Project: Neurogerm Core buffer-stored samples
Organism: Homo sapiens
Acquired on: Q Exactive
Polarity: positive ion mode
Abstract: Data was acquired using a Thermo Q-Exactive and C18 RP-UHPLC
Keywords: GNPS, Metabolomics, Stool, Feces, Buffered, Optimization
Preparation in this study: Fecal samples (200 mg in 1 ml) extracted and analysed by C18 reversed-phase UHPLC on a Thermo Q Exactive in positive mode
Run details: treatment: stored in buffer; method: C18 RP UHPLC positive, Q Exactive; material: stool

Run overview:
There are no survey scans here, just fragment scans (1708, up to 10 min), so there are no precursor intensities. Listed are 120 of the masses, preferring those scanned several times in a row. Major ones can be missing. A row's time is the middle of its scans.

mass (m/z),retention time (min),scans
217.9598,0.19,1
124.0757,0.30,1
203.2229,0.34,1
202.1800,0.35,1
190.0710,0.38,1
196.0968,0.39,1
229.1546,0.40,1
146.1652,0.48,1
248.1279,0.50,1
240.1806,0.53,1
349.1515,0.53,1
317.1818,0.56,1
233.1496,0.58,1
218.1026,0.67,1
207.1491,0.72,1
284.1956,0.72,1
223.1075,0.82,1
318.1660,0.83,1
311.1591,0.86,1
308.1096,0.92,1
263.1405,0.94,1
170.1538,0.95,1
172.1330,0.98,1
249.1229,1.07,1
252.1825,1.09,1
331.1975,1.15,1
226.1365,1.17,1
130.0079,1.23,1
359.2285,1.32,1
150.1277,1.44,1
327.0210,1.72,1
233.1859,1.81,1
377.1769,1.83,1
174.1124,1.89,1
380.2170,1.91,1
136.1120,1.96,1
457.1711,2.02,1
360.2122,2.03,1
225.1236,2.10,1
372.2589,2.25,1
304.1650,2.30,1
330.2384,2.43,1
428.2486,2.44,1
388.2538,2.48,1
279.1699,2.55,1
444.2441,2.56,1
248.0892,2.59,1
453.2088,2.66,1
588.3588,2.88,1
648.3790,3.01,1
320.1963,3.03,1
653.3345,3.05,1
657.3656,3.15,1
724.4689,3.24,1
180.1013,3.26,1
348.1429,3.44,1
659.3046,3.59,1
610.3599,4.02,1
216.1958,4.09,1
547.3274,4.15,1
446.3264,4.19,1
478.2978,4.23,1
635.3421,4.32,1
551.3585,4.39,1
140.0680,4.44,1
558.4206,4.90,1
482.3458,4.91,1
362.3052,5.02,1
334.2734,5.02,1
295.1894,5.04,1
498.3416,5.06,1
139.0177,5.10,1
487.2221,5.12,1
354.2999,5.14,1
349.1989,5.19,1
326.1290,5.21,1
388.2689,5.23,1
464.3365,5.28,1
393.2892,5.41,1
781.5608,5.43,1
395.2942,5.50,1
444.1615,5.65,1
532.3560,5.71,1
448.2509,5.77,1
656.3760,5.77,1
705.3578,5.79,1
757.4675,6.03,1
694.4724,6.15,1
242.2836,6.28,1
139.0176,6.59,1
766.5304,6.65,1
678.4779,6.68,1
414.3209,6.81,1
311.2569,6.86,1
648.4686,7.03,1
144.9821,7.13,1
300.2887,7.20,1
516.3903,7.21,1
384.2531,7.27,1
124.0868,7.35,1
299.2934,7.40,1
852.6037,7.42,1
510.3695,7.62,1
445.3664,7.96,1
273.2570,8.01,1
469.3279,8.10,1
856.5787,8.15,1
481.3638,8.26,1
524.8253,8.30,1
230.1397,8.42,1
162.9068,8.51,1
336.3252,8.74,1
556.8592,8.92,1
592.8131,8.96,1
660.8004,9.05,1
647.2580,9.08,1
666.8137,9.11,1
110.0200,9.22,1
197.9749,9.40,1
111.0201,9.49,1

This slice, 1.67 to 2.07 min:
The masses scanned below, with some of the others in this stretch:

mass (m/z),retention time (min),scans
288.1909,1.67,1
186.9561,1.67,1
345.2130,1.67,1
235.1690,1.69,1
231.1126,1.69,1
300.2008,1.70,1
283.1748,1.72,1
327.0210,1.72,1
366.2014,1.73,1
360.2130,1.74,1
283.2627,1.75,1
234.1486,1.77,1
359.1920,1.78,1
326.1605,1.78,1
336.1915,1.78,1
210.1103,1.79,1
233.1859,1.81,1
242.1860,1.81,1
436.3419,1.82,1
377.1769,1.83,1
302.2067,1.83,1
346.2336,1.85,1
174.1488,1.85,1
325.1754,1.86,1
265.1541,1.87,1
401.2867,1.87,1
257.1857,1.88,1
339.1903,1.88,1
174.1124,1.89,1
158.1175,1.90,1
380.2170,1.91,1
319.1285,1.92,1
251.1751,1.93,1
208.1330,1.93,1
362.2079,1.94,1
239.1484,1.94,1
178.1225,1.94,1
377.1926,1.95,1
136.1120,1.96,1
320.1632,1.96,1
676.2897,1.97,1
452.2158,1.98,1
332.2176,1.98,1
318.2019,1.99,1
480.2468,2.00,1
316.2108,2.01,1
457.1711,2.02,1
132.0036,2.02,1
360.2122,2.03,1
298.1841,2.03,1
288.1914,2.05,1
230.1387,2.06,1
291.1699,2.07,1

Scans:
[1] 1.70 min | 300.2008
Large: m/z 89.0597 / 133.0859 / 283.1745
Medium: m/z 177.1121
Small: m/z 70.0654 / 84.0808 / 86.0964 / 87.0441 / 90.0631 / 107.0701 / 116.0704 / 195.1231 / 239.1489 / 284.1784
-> Fragment formulas: 133.0859 C6H13O3+, 89.0597 C4H9O2+. C12H26O7, seen as [M+NH4]+; assigned to Hexaethylene glycol, OCCOCCOCCOCCOCCOCCO. Likely class: Organooxygen compounds.
Structure candidates for C12H26O7 [M+NH4]+, most likely first:
  Hexaethylene glycol, OCCOCCOCCOCCOCCOCCO (94%)
  not listed (6%)

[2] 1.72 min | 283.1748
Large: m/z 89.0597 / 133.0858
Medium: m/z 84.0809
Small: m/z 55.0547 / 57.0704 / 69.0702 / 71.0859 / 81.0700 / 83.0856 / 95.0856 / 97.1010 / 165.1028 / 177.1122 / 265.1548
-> Appears at about the same time as scan 1, and together they fit one molecule, C12H26O7, as [M+NH4]+ there and [M+H]+ here. From this scan alone: Fragments with one fitting formula: 89.0597 C4H9O2+, 84.0809 C5H10N+, 69.0702 C5H9+, 57.0704 C4H9+, 55.0547 C4H7+. Often a marker: 89.0597 (polyethylene glycol unit); isomers are possible. Formula: undetermined. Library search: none.

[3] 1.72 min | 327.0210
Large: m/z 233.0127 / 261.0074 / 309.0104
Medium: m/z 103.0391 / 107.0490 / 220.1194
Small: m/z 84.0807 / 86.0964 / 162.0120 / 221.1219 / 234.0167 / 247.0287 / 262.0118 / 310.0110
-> Losses from the precursor: H2O to 309.0104. Assigned ions: 309.0104 C11H9N4O3S2+, 233.0127 C9H5N4O2S+. [M+H]+ of C11H10N4O4S2; best candidate, uncertain: Hirudonucleodisulfide b, CSc1c(C(O)CO)sc2nc3[nH]c(=O)[nH]c(=O)c3nc12.
Structure candidates for C11H10N4O4S2 [M+H]+, most likely first:
  Hirudonucleodisulfide b, CSc1c(C(O)CO)sc2nc3[nH]c(=O)[nH]c(=O)c3nc12 (56%)
  not listed (44%)

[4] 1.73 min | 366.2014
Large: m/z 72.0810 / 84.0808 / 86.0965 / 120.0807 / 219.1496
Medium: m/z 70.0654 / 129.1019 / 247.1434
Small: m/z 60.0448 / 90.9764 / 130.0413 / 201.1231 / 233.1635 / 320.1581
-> Peaks explained: 219.1496 C13H19N2O+, 129.1019 C6H13N2O+, 120.0807 C8H10N+, 86.0965 C5H12N+, 84.0808 C5H10N+, 72.0810 C4H10N+. [M+H]+ of C18H27N3O5; a weak lead is Ser-Leu-Phe, CC(C)CC(NC(=O)C(N)CO)C(=O)NC(Cc1ccccc1)C(=O)O or something close to it. Likely class: Polypeptides.

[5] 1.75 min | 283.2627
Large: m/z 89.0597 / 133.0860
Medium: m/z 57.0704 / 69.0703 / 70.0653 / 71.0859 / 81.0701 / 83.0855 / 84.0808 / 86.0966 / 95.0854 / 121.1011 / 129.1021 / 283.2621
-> Fragments with one fitting formula: 95.0854 C7H11+, 89.0597 C4H9O2+, 81.0701 C6H9+, 71.0859 C5H11+, 69.0703 C5H9+. Often a marker: 89.0597 (polyethylene glycol unit); isomers are possible. Formula: undetermined. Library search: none.

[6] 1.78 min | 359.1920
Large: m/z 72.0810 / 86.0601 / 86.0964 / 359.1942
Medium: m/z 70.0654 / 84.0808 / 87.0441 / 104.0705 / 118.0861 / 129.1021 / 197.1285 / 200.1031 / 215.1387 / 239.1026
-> Ion formula probably C15H27N4O6+.

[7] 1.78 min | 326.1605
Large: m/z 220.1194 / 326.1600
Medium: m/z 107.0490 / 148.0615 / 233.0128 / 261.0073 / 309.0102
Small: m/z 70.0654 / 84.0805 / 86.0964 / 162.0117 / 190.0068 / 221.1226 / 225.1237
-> Peaks explained: 220.1194 C10H14N5O+, 148.0615 C6H6N5+, 107.0490 C7H7O+. Ion formula probably C17H20N5O2+.
Structure candidates for C17H19N5O2 [M+H]+, most likely first:
  4-[[[9-(oxan-2-yl)purin-6-yl]amino]methyl]phenol, Oc1ccc(CNc2ncnc3c2ncn3C2CCCCO2)cc1 (50%)
  not listed (50%)

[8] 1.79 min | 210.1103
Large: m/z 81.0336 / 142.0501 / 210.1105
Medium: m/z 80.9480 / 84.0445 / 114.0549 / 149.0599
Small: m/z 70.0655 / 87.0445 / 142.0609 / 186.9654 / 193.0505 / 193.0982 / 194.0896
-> Fragments with one fitting formula: 142.0609 C5H8N3O2+, 114.0549 C5H8NO2+, 87.0445 C4H7O2+, 84.0445 C4H6NO+, 70.0655 C4H8N+. Formula: undetermined. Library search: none.

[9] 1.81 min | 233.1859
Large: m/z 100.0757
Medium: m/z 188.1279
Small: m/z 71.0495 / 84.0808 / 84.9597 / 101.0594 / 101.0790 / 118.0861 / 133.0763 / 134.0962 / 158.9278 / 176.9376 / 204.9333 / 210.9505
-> Losses from the precursor: C2H7N to 188.1279. Assigned product ions: 188.1279 C9H18NO3+, 100.0757 C5H10NO+. C11H25N2O3+; most likely C11H21NO3 as [M+NH4]+. No structure assigned.

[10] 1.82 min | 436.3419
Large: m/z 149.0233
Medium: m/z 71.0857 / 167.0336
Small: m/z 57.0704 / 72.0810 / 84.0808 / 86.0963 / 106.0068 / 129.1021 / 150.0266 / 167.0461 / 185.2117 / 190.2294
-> Fragment formulas: 149.0233 C8H5O3+, 71.0857 C5H11+. C26H46NO4+; most likely C26H42O4 as [M+NH4]+. No structure assigned. Likely class: Benzene and substituted derivatives.

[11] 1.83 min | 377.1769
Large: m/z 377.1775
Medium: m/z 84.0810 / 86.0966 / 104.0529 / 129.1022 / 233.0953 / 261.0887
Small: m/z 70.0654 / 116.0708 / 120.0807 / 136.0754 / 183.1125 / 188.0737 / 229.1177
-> Fragments with one fitting formula: 120.0807 C8H10N+, 116.0708 C5H10NO2+, 86.0966 C5H12N+, 84.0810 C5H10N+, 70.0654 C4H8N+. Often a marker: 120.0807 (phenylalanine immonium), 86.0966 (leucine or isoleucine immonium), 84.0810 (lysine or pipecolate immonium); isomers are possible. Formula: undetermined. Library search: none.

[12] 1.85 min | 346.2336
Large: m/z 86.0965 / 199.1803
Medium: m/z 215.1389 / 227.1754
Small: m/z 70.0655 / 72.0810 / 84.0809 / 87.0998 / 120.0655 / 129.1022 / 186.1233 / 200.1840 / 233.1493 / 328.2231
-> [M+H]+ of C16H31N3O5; a weak lead is Leu-Leu-Thr, CC(C)CC(N)C(=O)NC(CC(C)C)C(=O)NC(C(=O)O)C(C)O or something close to it. Likely class: Polypeptides.

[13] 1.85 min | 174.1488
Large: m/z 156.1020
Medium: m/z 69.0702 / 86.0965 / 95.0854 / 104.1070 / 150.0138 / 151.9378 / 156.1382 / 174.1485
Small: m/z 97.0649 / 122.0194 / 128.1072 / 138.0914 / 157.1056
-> Losses from the precursor: H2O to 156.1382. Fragment formulas: 156.1382 C9H18NO+, 128.1072 C7H14NO+, 104.1070 C5H14NO+, 95.0854 C7H11+, 86.0965 C5H12N+, 69.0702 C5H9+. Ion formula C9H20NO2+; adduct and structure open.

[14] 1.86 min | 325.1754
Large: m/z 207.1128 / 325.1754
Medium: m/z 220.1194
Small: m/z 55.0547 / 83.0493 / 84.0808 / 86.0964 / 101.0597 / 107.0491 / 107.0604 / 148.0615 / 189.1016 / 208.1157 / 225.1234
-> Ion formula probably C16H25N2O5+. Another ion of the same compound would help confirm this.

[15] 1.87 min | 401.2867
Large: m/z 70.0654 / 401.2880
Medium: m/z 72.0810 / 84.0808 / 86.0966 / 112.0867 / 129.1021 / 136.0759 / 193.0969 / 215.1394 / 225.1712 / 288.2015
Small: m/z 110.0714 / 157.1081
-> [M+H]+ of C18H36N6O4; a weak lead is Ile-Arg-Leu, CCC(C)C(N)C(=O)NC(CCCN=C(N)N)C(=O)NC(CC(C)C)C(=O)O or something close to it.

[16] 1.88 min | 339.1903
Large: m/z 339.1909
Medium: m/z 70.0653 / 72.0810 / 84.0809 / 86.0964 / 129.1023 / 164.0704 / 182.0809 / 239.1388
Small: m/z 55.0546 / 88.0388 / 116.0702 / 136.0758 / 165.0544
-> Fragments: 86.0964 C5H12N+, 84.0809 C5H10N+, 72.0810 C4H10N+, 70.0653 C4H8N+. C17H27N2O5+; most likely C17H26N2O5 as [M+H]+. No structure assigned.

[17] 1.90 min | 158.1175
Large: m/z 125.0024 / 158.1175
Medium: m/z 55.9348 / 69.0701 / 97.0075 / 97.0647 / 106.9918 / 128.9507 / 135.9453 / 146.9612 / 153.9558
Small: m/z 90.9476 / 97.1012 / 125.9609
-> Peaks explained: 97.1012 C7H13+, 97.0647 C6H9O+, 69.0701 C5H9+. Ion formula C8H16NO2+; adduct and structure open. Much of the strong signal is not assigned to this ion.

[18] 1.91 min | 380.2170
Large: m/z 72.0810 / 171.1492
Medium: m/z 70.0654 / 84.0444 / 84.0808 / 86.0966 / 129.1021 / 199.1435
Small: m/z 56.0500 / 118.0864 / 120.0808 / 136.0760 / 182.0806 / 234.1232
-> Assigned ions: 199.1435 C10H19N2O2+, 171.1492 C9H19N2O+, 129.1021 C6H13N2O+, 86.0966 C5H12N+, 84.0808 C5H10N+, 72.0810 C4H10N+. [M+H]+ of C19H29N3O5; a weak lead is Val-Val-Tyr, CC(C)C(N)C(=O)NC(C(=O)NC(Cc1ccc(O)cc1)C(=O)O)C(C)C or something close to it. Likely class: Polypeptides.

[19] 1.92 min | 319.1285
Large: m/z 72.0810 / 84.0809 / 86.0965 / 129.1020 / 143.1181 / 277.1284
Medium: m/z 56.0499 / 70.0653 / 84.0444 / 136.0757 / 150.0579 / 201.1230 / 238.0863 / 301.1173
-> Losses from the precursor: H2O to 301.1173. Ion formula probably C16H19N2O5+. Another ion of the same compound would help confirm this.

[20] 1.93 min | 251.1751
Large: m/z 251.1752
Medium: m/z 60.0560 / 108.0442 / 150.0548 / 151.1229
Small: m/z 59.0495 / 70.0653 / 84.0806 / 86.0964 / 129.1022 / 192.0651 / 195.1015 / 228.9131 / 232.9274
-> Assigned product ions: 151.1229 C9H15N2+, 150.0548 C8H8NO2+, 108.0442 C6H6NO+, 70.0653 C4H8N+. Ion formula probably C14H23N2O2+.

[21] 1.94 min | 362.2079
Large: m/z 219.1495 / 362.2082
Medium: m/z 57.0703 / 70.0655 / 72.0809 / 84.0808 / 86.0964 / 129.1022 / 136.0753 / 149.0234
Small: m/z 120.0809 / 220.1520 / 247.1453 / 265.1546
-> Peaks explained: 219.1495 C13H19N2O+, 86.0964 C5H12N+, 84.0808 C5H10N+. Ion formula probably C19H28N3O4+.
Structure candidates for C19H27N3O4 [M+H]+, most likely first:
  Phe-Val-Pro, CC(C)C(NC(=O)C(N)Cc1ccccc1)C(=O)N1CCCC1C(=O)O (5%)
  Val-Phe-Pro, CC(C)C(N)C(=O)NC(Cc1ccccc1)C(=O)N1CCCC1C(=O)O (5%)
  not listed (90%)

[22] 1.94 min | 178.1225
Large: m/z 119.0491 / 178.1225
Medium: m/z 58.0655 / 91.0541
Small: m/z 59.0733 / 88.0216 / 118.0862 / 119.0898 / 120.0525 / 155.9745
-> Assigned product ions: 119.0491 C8H7O+, 91.0541 C7H7+, 58.0655 C3H8N+. Ion formula C11H16NO+; adduct and structure open. Likely class: Benzene and substituted derivatives.
Structure candidates for C11H16NO [M]+, most likely first:
  (3-formylphenyl)methyl-trimethylazanium, C[N+](C)(C)Cc1cccc(C=O)c1 (34%)
  (2-formylphenyl)methyl-trimethylazanium, C[N+](C)(C)Cc1ccccc1C=O (27%)
  trimethyl(phenacyl)azanium, C[N+](C)(C)CC(=O)c1ccccc1 (16%)
  (4-formylphenyl)methyl-trimethylazanium, C[N+](C)(C)Cc1ccc(C=O)cc1 (4%)
  not listed (19%)

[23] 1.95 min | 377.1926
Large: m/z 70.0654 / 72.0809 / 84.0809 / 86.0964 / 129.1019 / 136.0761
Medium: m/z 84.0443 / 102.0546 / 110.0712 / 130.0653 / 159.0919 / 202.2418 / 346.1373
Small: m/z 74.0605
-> Fragments with one fitting formula: 136.0761 C8H10NO+, 86.0964 C5H12N+, 84.0809 C5H10N+, 72.0809 C4H10N+, 70.0654 C4H8N+. Often a marker: 136.0761 (tyrosine immonium), 86.0964 (leucine or isoleucine immonium), 84.0809 (lysine or pipecolate immonium); isomers are possible. Formula: undetermined. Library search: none.

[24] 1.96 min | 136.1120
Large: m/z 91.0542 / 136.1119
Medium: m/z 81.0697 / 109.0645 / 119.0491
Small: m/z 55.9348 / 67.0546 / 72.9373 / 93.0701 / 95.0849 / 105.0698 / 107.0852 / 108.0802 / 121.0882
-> Losses from the precursor: C2H7N to 91.0542. Ion formula C9H14N+; adduct and structure open. A better scan would help confirm this.

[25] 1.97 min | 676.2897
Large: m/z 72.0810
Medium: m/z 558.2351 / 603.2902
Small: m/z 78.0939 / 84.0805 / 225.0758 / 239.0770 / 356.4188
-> Fragments with one fitting formula: 84.0805 C5H10N+, 72.0810 C4H10N+. Formula: undetermined. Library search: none.

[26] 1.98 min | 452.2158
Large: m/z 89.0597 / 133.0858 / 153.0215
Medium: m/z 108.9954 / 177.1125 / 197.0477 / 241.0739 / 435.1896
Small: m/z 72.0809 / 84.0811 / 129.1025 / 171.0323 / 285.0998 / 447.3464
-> Losses from the precursor: NH3 to 435.1896. Assigned product ions: 133.0858 C6H13O3+, 89.0597 C4H9O2+. [M+NH4]+ of C16H34O11S; best candidate, uncertain: O=S(=O)(O)CCOCCOCCOCCOCCOCCOCCOCCO. Likely class: Organic sulfonic acids and derivatives.
Structure candidates for C16H34O11S [M+NH4]+, most likely first:
  O=S(=O)(O)CCOCCOCCOCCOCCOCCOCCOCCO (53%)
  not listed (47%)

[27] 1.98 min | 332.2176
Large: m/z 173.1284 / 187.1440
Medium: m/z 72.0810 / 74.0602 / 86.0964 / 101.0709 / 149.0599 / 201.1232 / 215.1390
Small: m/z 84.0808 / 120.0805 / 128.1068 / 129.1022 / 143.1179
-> Assigned ions: 187.1440 C9H19N2O2+, 173.1284 C8H17N2O2+, 101.0709 C4H9N2O+, 86.0964 C5H12N+. C15H30N3O5+; most likely C15H29N3O5 as [M+H]+. No structure assigned.
Structure candidates for C15H29N3O5 [M+H]+, most likely first:
  Thr-Val-Leu, CC(C)CC(NC(=O)C(NC(=O)C(N)C(C)O)C(C)C)C(=O)O (20%)
  Thr-Val-Ile, CCC(C)C(NC(=O)C(NC(=O)C(N)C(C)O)C(C)C)C(=O)O (14%)
  not listed (66%)

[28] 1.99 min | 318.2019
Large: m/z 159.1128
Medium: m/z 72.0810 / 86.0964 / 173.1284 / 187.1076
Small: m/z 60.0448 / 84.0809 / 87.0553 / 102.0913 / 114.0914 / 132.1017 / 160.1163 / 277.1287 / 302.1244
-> Fragments: 187.1076 C8H15N2O3+, 159.1128 C7H15N2O2+. C14H28N3O5+; most likely C14H27N3O5 as [M+H]+. No structure assigned. Likely class: Carboxylic acids and derivatives.
Structure candidates for C14H27N3O5 [M+H]+, most likely first:
  Ser-Val-Ile, CCC(C)C(NC(=O)C(NC(=O)C(N)CO)C(C)C)C(=O)O (20%)
  Ser-Val-Leu, CC(C)CC(NC(=O)C(NC(=O)C(N)CO)C(C)C)C(=O)O (15%)
  Ser-Leu-Val, CC(C)CC(NC(=O)C(N)CO)C(=O)NC(C(=O)O)C(C)C (7%)
  not listed (58%)

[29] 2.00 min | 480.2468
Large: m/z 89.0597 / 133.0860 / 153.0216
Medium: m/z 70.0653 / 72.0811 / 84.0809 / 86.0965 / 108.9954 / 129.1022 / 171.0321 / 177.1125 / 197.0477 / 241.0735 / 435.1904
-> Losses from the precursor: C2H7N to 435.1904. Fragments with one fitting formula: 133.0860 C6H13O3+, 89.0597 C4H9O2+, 86.0965 C5H12N+, 72.0811 C4H10N+, 70.0653 C4H8N+. Often a marker: 133.0860 (polyethylene glycol unit), 89.0597 (polyethylene glycol unit), 86.0965 (leucine or isoleucine immonium); isomers are possible. Formula: undetermined. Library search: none.

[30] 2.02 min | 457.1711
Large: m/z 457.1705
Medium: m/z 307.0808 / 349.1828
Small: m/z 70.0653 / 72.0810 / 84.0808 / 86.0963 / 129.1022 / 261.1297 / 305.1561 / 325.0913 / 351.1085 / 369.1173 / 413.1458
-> Elutes with scan 26, and together they fit one molecule, C16H34O11S, as [M+NH4]+ there and [M+Na]+ here. From this scan alone: Fragments with one fitting formula: 129.1022 C6H13N2O+, 86.0963 C5H12N+, 84.0808 C5H10N+, 72.0810 C4H10N+, 70.0653 C4H8N+. Often a marker: 86.0963 (leucine or isoleucine immonium), 84.0808 (lysine or pipecolate immonium), 70.0653 (proline immonium); isomers are possible. Formula: undetermined. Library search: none.

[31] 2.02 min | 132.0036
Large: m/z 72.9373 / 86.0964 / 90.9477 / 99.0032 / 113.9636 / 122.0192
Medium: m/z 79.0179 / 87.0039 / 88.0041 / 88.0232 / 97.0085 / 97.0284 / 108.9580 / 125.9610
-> Formula: undetermined. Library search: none.

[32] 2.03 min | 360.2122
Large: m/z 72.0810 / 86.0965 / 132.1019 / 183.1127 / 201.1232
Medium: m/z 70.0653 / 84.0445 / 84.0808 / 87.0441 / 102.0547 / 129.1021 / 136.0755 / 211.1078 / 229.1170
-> Assigned product ions: 132.1019 C6H14NO2+, 86.0965 C5H12N+. [M+H]+ of C16H29N3O6; a weak lead is Glu-Val-Leu, CC(C)CC(NC(=O)C(NC(=O)C(N)CCC(=O)O)C(C)C)C(=O)O or something close to it.
Structure candidates for C16H29N3O6 [M+H]+, most likely first:
  Glu-Val-Leu, CC(C)CC(NC(=O)C(NC(=O)C(N)CCC(=O)O)C(C)C)C(=O)O (36%)
  Glu-Val-Ile, CCC(C)C(NC(=O)C(NC(=O)C(N)CCC(=O)O)C(C)C)C(=O)O (5%)
  not listed (59%)

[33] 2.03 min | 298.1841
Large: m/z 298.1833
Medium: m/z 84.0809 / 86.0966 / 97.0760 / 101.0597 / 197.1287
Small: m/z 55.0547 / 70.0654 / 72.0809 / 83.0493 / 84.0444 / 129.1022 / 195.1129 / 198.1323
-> Fragments with one fitting formula: 101.0597 C5H9O2+, 97.0760 C5H9N2+, 86.0966 C5H12N+, 84.0809 C5H10N+, 55.0547 C4H7+. Often a marker: 86.0966 (leucine or isoleucine immonium), 84.0809 (lysine or pipecolate immonium); isomers are possible. Formula: undetermined. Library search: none.

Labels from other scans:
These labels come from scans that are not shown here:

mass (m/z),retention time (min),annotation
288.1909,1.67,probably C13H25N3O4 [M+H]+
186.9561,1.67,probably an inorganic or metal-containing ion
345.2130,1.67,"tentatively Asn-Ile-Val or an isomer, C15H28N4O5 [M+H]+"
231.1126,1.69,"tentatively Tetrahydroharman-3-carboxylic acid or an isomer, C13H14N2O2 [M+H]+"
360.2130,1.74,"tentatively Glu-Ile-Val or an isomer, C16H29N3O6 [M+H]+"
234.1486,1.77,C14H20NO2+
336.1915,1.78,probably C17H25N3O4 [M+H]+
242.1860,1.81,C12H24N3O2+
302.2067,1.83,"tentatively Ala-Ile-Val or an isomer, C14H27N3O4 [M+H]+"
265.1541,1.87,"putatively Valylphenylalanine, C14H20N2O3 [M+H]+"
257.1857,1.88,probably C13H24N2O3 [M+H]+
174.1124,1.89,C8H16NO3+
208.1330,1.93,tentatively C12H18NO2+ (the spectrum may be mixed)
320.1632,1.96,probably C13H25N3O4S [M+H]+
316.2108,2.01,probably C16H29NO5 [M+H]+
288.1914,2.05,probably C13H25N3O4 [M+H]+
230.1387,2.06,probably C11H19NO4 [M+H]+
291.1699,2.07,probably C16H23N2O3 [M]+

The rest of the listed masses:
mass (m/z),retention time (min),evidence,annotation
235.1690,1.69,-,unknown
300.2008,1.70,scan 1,"Hexaethylene glycol, C12H26O7 [M+NH4]+, usually a lab contaminant"
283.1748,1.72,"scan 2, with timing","probably [M+H]+ of the molecule that gives 300.2008 (Hexaethylene glycol), usually a lab contaminant"
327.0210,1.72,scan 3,"tentatively Hirudonucleodisulfide b, C11H10N4O4S2 [M+H]+"
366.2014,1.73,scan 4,"tentatively Ser-Leu-Phe or an isomer, C18H27N3O5 [M+H]+"
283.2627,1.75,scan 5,unknown
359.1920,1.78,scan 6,tentatively C15H27N4O6+
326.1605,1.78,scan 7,tentatively C17H20N5O2+
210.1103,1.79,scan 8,unknown
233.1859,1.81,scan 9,probably C11H21NO3 [M+NH4]+
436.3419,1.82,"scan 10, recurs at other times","probably C26H42O4 [M+NH4]+ (perhaps background, or a peak's tail)"
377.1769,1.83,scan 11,unknown
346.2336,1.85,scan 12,"tentatively Leu-Leu-Thr or an isomer, C16H31N3O5 [M+H]+"
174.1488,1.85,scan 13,probably C9H20NO2+
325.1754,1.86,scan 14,tentatively C16H25N2O5+
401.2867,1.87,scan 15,"tentatively Ile-Arg-Leu or an isomer, C18H36N6O4 [M+H]+"
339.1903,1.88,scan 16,probably C17H26N2O5 [M+H]+
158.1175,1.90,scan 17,probably C8H16NO2+ (the spectrum may be mixed)
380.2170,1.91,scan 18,"tentatively Val-Val-Tyr or an isomer, C19H29N3O5 [M+H]+"
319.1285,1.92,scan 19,tentatively C16H19N2O5+
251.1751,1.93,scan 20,tentatively C14H23N2O2+
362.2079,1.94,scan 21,tentatively C19H28N3O4+
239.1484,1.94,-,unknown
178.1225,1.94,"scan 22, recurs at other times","C11H16NO+ (perhaps background, or a peak's tail)"
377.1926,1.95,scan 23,unknown
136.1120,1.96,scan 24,probably C9H14N+
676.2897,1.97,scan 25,unknown
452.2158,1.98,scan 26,"tentatively O=S(=O)(O)CCOCCOCCOCCOCCOCCOCCOCCO, C16H34O11S [M+NH4]+, usually a lab contaminant"
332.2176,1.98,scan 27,probably C15H29N3O5 [M+H]+
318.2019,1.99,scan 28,probably C14H27N3O5 [M+H]+
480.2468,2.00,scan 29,unknown
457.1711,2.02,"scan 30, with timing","probably [M+Na]+ of the molecule that gives 452.2158 (tentatively O=S(=O)(O)CCOCCOCCOCCOCCOCCOCCOCCO), usually a lab contaminant"
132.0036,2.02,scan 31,unknown
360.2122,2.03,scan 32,"tentatively Glu-Val-Leu or an isomer, C16H29N3O6 [M+H]+"
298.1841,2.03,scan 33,unknown

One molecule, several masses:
- At 1.70 min, 2 masses probably come from one molecule, Hexaethylene glycol (C12H26O7), usually a lab contaminant: 300.2008 [M+NH4]+ and 283.1748 [M+H]+.
- At 1.98 min, 2 masses probably come from one molecule, tentatively O=S(=O)(O)CCOCCOCCOCCOCCOCCOCCOCCO (C16H34O11S), usually a lab contaminant: 452.2158 [M+NH4]+ and 457.1711 [M+Na]+.